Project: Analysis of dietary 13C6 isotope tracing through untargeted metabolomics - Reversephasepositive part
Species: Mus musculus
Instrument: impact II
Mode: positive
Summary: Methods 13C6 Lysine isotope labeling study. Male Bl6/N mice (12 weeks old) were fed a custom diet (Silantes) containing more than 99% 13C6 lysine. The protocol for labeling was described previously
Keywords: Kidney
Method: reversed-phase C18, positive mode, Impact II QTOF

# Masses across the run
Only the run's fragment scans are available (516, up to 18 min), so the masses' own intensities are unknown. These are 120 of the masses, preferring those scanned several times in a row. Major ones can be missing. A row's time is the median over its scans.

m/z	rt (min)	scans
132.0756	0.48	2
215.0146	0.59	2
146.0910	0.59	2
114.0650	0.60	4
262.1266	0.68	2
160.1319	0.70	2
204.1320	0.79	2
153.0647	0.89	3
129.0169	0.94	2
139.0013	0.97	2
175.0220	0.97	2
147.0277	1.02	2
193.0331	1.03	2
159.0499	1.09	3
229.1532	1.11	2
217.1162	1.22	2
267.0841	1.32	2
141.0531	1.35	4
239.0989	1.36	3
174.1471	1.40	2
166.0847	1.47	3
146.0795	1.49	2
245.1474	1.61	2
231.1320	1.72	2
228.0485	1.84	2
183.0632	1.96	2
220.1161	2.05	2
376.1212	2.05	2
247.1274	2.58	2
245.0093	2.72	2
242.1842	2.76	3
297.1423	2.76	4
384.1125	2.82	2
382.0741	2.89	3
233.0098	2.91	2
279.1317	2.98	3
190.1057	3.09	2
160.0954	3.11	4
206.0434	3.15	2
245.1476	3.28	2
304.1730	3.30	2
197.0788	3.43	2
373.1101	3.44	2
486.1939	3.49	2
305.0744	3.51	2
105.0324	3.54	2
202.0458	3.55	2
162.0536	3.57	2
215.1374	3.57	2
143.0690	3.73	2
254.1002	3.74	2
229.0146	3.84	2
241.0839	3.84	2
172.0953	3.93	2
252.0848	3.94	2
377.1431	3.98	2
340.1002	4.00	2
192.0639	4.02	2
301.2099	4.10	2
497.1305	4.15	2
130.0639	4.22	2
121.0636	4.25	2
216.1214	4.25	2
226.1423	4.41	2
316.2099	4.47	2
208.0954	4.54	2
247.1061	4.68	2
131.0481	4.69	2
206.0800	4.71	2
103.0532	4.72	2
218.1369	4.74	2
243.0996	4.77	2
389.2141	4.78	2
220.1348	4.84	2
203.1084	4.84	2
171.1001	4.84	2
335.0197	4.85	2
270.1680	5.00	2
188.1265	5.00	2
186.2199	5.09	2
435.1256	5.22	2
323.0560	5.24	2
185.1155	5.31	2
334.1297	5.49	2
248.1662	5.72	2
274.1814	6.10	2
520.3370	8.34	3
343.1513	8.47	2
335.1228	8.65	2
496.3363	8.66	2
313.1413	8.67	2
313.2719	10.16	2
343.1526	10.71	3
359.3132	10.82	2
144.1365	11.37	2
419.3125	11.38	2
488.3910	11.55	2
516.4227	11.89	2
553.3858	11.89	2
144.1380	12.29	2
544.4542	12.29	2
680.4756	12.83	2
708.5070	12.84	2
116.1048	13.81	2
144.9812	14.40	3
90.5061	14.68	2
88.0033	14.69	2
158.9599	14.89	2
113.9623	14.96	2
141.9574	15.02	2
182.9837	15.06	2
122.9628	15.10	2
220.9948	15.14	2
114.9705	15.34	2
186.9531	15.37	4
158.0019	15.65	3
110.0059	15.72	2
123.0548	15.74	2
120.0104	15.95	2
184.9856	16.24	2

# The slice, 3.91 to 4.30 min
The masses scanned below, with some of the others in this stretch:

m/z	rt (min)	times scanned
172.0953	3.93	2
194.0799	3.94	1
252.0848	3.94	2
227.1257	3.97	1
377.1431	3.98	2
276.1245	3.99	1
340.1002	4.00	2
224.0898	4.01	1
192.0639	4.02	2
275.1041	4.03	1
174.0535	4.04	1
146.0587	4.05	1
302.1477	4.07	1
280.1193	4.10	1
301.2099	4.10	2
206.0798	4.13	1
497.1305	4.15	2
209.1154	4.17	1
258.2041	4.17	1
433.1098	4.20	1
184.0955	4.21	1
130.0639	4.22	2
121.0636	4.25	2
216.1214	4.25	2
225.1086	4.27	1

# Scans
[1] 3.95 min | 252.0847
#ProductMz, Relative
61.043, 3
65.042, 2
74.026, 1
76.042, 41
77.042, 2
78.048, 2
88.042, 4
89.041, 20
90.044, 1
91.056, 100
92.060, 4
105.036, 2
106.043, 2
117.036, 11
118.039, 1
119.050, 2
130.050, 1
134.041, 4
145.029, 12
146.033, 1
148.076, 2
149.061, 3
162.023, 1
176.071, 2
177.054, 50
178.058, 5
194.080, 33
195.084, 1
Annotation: Ion formula probably C12H14NO5+. This spectrum alone may not be enough to confirm it. Much of the strong signal is not assigned to this ion.

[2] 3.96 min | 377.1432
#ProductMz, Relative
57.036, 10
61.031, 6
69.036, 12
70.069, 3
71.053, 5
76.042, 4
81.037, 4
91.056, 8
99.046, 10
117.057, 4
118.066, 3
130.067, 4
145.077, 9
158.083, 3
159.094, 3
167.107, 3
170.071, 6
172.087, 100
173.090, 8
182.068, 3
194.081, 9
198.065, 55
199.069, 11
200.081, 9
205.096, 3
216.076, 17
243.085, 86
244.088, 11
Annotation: Level 3: C17H20N4O6 | [M+H]+ | Riboflavin or isomer | Cc1cc2nc3c(=O)[nH]c(=O)nc-3n(CC(O)C(O)C(O)CO)c2cc1C.
Fragment ions:
145.077 C9H9N2+
172.087 C10H10N3+
198.065 C8H10N2O4+•
216.076 C8H12N2O5+•
243.085 C9H13N3O5+•

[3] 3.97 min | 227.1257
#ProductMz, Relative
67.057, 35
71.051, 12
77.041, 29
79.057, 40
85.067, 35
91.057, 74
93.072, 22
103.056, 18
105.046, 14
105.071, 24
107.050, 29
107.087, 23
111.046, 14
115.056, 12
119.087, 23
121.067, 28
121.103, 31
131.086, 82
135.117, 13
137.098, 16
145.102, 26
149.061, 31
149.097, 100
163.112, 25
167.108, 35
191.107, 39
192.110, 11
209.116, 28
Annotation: Likely formula C12H18O4 ([M+H]+, ion C12H19O4+). Confidence 0.95.
Fragment ions:
105.071 C8H9+
107.050 C7H7O+
107.087 C8H11+
115.056 C9H7+
131.086 C10H11+
135.117 C10H15+ (C2H4O4 lost)
137.098 C9H13O+ (C3H6O3 lost)
145.102 C11H13+
149.061 C9H9O2+
149.097 C10H13O+ (C2H6O3 lost)
163.112 C11H15O+ (CH2O2 + H2O lost)
167.108 C10H15O2+ (C2H4O2 lost)
191.107 C12H15O2+ (2 H2O lost)
Ranked candidates for C12H18O4 [M+H]+:
12-hydroxyjasmonic acid, O=C(O)CC1CCC(=O)C1CC=CCCO 45%
4'-hydroxyjasmonic acid, CC(O)C=CCC1C(=O)CCC1CC(=O)O 8%
8-hydroxyjasmonic acid, CCC=CC(O)C1C(=O)CCC1CC(=O)O 4%
other 43%

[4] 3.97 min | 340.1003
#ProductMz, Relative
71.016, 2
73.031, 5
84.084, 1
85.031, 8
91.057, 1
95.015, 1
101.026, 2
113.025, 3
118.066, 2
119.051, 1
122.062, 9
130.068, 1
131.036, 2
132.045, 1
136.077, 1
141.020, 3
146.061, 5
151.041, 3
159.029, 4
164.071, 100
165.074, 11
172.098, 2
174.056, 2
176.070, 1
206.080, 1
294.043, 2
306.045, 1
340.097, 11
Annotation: Likely formula C15H17NO8 ([M+H]+, ion C15H18NO8+). Confidence 0.96.
Fragment ions:
146.061 C9H8NO+
159.029 C6H7O5+
164.071 C9H10NO2+
Ranked candidates for C15H17NO8 [M+H]+:
O=C1CCc2cc(OC3OC(C(=O)O)C(O)C(O)C3O)ccc2N1 29%
C=CC(=O)Nc1ccc(OC2OC(C(=O)O)C(O)C(O)C2O)cc1 4%
5-Hydroxy-6-methoxyindole glucuronide, COc1cc2[nH]ccc2cc1OC1OC(C(=O)O)C(O)C(O)C1O 4%
other 63%

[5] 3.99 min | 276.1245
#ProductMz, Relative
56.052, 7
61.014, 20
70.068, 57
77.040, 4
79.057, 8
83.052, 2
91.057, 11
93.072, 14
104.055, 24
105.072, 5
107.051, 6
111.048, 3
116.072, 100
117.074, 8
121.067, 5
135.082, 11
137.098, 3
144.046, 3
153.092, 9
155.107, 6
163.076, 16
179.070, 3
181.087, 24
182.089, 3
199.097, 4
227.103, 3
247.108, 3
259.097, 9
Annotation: The ion is C12H22NO4S+. A better scan would help confirm this. Confidence 0.93.
Fragment ions:
135.082 C9H11O+
153.092 C9H13O2+
155.107 C9H15O2+
163.076 C10H11O2+
181.087 C10H13O3+

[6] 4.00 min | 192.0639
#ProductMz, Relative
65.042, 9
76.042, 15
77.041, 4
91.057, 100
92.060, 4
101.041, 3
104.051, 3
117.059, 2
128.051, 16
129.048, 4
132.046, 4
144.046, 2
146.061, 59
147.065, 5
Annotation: Likely formula C10H9NO3 ([M+H]+, ion C10H10NO3+). Much of the strong signal is not assigned to this ion.

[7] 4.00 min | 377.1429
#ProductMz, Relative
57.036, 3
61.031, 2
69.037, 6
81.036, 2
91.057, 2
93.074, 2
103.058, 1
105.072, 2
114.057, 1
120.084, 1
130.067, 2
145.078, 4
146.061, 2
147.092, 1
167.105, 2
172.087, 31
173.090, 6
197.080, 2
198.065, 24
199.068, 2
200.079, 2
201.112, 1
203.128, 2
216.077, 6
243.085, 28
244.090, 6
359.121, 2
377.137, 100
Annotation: Level 3: C17H20N4O6 | [M+H]+ | Riboflavin or isomer | Cc1cc2nc3c(=O)[nH]c(=O)nc-3n(CC(O)C(O)C(O)CO)c2cc1C.
Fragment ions:
172.087 C10H10N3+
198.065 C8H10N2O4+•
216.077 C11H10N3O2+
243.085 C9H13N3O5+•

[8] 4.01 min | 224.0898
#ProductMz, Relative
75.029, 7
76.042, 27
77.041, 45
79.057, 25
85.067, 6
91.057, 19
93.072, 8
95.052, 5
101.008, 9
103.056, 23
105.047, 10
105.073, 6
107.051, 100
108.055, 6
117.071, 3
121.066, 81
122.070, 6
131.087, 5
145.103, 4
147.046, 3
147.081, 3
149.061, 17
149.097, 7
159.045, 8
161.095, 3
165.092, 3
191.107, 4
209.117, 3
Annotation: The ion is C11H14NO4+. Much of the strong signal is not assigned to this ion.

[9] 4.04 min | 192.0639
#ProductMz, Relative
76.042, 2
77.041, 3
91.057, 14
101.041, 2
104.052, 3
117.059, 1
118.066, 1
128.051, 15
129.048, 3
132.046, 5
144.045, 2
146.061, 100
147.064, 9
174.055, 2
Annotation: [M+H]+ of (2-oxo-2,3-dihydro-1H-indol-3-yl)acetic acid (C10H9NO3); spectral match. O=C(O)CC1C(=O)Nc2ccccc21 Could also be 2-oxo-1,2,3,4-tetrahydroquinoline-4-carboxylic acid (O=C1CC(C(=O)O)c2ccccc2N1).
Fragment ions:
118.066 C8H8N+ (C2H2O3 lost)
128.051 C9H6N+ (CH2O2 + H2O lost)
132.046 C8H6NO+ (C2H4O2 lost)
146.061 C9H8NO+ (CH2O2 lost)

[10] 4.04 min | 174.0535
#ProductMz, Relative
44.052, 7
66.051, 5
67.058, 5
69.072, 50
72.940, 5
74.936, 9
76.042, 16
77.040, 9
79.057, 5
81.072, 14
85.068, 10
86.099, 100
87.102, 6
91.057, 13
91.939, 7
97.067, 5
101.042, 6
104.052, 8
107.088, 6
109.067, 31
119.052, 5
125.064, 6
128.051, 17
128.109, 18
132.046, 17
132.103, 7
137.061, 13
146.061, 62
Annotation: Comes out with scan 9, and together they fit one molecule, C10H9NO3, as [M+H]+ there and [M+H-H2O]+ here. The ion is then C10H8NO2+.

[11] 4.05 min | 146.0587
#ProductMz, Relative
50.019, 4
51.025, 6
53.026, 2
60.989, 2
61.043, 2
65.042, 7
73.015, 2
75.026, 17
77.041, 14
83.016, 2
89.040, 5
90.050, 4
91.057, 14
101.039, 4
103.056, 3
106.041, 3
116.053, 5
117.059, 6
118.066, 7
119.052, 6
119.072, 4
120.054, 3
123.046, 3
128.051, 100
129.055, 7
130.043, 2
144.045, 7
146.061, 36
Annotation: The ion is C9H8NO+. Possibly formed in the source. Confidence 0.97.
Fragment ions:
118.066 C8H8N+ (CO lost)
128.051 C9H6N+ (H2O lost)
146.061 C9H8NO+ precursor

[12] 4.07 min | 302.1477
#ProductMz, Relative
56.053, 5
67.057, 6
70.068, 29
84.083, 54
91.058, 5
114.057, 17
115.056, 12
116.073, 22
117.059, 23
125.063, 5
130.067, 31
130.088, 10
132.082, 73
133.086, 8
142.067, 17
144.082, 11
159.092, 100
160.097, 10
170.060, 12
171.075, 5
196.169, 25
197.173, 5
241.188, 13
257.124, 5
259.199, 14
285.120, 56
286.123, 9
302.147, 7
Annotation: Low-mass fragments fit 159.092 C10H11N2+, 144.082 C10H10N+, 132.082 C9H10N+, 130.067 C9H8N+, 115.056 C9H7+.

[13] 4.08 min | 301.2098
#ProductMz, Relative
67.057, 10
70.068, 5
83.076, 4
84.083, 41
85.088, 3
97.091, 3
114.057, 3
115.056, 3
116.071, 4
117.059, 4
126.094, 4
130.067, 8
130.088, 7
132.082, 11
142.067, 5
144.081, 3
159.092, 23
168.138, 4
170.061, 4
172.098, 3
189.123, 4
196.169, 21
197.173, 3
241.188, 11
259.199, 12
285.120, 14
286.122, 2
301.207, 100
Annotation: Unassigned.

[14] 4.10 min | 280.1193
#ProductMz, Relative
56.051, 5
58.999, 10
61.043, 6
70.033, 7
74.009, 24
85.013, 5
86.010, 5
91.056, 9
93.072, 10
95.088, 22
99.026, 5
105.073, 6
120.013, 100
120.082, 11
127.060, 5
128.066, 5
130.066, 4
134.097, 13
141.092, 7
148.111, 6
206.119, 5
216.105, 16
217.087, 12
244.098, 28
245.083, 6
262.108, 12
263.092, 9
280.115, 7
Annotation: Low-mass fragments fit 141.092 C8H13O2+, 134.097 C9H12N+, 120.082 C8H10N+.

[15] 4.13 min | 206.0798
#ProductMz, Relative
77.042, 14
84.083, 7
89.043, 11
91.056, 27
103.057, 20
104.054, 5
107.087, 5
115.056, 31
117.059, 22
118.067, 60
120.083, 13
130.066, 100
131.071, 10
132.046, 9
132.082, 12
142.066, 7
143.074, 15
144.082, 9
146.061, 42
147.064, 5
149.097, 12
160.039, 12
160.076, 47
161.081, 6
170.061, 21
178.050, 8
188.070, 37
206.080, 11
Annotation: [M+H]+ of C11H11NO3, probably Indolelactic acid, O=C(O)C(O)Cc1c[nH]c2ccccc12. Confidence 0.86. Likely class: Indoles and derivatives.
Fragment ions:
107.087 C8H11+ (C3HNO3 lost)
130.066 C9H8N+ indolylmethyl (quinolinium)
132.046 C8H6NO+ (C3H6O2 lost)
132.082 C9H10N+ (C2H2O3 lost)
142.066 C10H8N+ (CH2O2 + H2O lost)
143.074 C10H9N+•
144.082 C10H10N+ (CH2O3 lost)
146.061 C9H8NO+ (C2H4O2 lost)
160.039 C9H6NO2+ (C2H6O lost)
160.076 C10H10NO+ (CH2O2 lost)
170.061 C11H8NO+ (2 H2O lost)
178.050 C9H8NO3+ (C2H4 lost)
206.080 C11H12NO3+ precursor
Ranked candidates for C11H11NO3 [M+H]+:
Indolelactic acid, O=C(O)C(O)Cc1c[nH]c2ccccc12 86%
other 14%

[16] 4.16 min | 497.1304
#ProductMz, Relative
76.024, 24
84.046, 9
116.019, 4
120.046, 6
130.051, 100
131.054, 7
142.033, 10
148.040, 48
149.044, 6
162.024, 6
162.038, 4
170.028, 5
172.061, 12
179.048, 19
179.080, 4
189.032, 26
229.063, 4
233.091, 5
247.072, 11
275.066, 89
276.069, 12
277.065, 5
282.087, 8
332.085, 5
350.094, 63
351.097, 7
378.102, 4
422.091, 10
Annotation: Likely formula C20H24N4O9S ([M+H]+, ion C20H25N4O9S+). Confidence 0.77.
Fragment ions:
130.051 C5H8NO3+
142.033 C6H8NOS+
148.040 C8H6NO2+
162.024 C5H8NO3S+
170.028 C7H8NO2S+
172.061 C7H10NO4+
277.065 C13H13N2O3S+
282.087 C15H12N3O3+
332.085 C19H14N3OS+
422.091 C19H20NO8S+ (CH5N3O lost)
Ranked candidates for C20H24N4O9S [M+H]+:
CC(=O)NC(CCC(=O)NC(CSC(=O)c1ccccc1NC=O)C(=O)NCC(=O)O)C(=O)O (in silico) 10%
other 90%

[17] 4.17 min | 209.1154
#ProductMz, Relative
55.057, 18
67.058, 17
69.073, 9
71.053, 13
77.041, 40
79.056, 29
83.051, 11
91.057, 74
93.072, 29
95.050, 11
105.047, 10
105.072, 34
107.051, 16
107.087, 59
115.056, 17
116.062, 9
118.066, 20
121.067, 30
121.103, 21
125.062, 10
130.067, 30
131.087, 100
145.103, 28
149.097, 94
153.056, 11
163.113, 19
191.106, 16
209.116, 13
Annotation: Ion formula probably C12H17O3+. This ion alone may not settle the call. Much of the strong signal is not assigned to this ion.

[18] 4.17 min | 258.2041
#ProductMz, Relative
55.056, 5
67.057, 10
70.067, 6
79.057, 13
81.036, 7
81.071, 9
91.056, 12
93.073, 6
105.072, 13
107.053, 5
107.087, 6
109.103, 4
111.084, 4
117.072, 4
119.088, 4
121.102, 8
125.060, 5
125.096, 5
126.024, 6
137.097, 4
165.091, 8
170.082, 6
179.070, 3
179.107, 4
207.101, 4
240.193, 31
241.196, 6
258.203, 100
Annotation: No confident match or formula.

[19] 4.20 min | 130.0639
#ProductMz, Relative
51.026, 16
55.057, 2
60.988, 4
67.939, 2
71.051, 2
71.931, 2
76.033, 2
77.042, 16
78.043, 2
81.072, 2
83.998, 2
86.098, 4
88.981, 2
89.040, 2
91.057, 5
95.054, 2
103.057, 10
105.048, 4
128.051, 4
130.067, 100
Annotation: The ion is C9H8N+.

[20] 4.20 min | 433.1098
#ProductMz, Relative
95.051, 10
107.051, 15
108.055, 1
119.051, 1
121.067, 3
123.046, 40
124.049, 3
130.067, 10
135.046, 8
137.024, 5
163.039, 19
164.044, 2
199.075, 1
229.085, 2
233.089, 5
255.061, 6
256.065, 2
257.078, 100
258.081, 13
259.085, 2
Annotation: Low-mass fragments fit 130.067 C9H8N+, 123.046 C7H7O2+.

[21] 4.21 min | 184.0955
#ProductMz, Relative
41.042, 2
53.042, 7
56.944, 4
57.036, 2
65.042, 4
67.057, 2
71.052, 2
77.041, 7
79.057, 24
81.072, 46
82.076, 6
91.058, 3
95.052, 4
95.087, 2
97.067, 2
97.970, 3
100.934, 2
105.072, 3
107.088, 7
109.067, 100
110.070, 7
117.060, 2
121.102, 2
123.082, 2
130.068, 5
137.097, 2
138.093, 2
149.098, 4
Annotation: Ion formula probably C9H14NO3+. This spectrum alone may not be enough to confirm it. Much of the strong signal is not assigned to this ion.

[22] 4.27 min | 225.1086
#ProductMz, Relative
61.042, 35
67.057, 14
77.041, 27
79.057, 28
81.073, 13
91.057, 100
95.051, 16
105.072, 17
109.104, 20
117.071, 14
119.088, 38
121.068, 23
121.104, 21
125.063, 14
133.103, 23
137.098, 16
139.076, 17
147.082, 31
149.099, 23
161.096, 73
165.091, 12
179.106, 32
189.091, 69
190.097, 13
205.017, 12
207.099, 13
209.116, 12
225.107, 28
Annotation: Ion formula probably C10H18NaO4+. This spectrum alone may not be enough to confirm it. Much of the strong signal is not assigned to this ion.

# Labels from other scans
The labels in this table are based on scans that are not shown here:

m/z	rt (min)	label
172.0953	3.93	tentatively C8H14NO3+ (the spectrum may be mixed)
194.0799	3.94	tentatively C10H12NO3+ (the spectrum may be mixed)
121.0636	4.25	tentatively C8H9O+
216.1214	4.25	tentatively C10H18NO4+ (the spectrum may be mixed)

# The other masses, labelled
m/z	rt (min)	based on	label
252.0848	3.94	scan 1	tentatively C12H14NO5+ (the spectrum may be mixed)
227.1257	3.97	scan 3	probably C12H18O4 [M+H]+
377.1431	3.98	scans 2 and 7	tentatively Riboflavin or an isomer, C17H20N4O6 [M+H]+
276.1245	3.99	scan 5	probably C12H22NO4S+
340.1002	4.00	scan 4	probably C15H17NO8 [M+H]+
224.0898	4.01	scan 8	probably C11H14NO4+ (the spectrum may be mixed)
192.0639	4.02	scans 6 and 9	putatively (2-oxo-2,3-dihydro-1H-indol-3-yl)acetic acid or an isomer, C10H9NO3 [M+H]+
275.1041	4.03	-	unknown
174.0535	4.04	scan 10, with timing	probably [M+H-H2O]+ of the molecule that gives 192.0639 (putatively (2-oxo-2,3-dihydro-1H-indol-3-yl)acetic acid or an isomer)
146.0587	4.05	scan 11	probably C9H8NO+
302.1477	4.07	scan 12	unknown
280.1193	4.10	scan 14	unknown
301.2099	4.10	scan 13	unknown
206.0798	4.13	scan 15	likely Indolelactic acid, C11H11NO3 [M+H]+
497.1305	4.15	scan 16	probably C20H24N4O9S [M+H]+
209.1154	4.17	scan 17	tentatively C12H17O3+ (the spectrum may be mixed)
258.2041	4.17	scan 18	unknown
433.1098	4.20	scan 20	unknown
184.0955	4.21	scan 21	tentatively C9H14NO3+ (the spectrum may be mixed)
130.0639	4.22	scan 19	probably C9H8N+
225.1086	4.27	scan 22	tentatively C10H18NaO4+ (the spectrum may be mixed)

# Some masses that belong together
- At 4.02 min, 2 masses probably come from one molecule, putatively (2-oxo-2,3-dihydro-1H-indol-3-yl)acetic acid or an isomer (C10H9NO3): 192.0639 [M+H]+ and 174.0535 [M+H-H2O]+.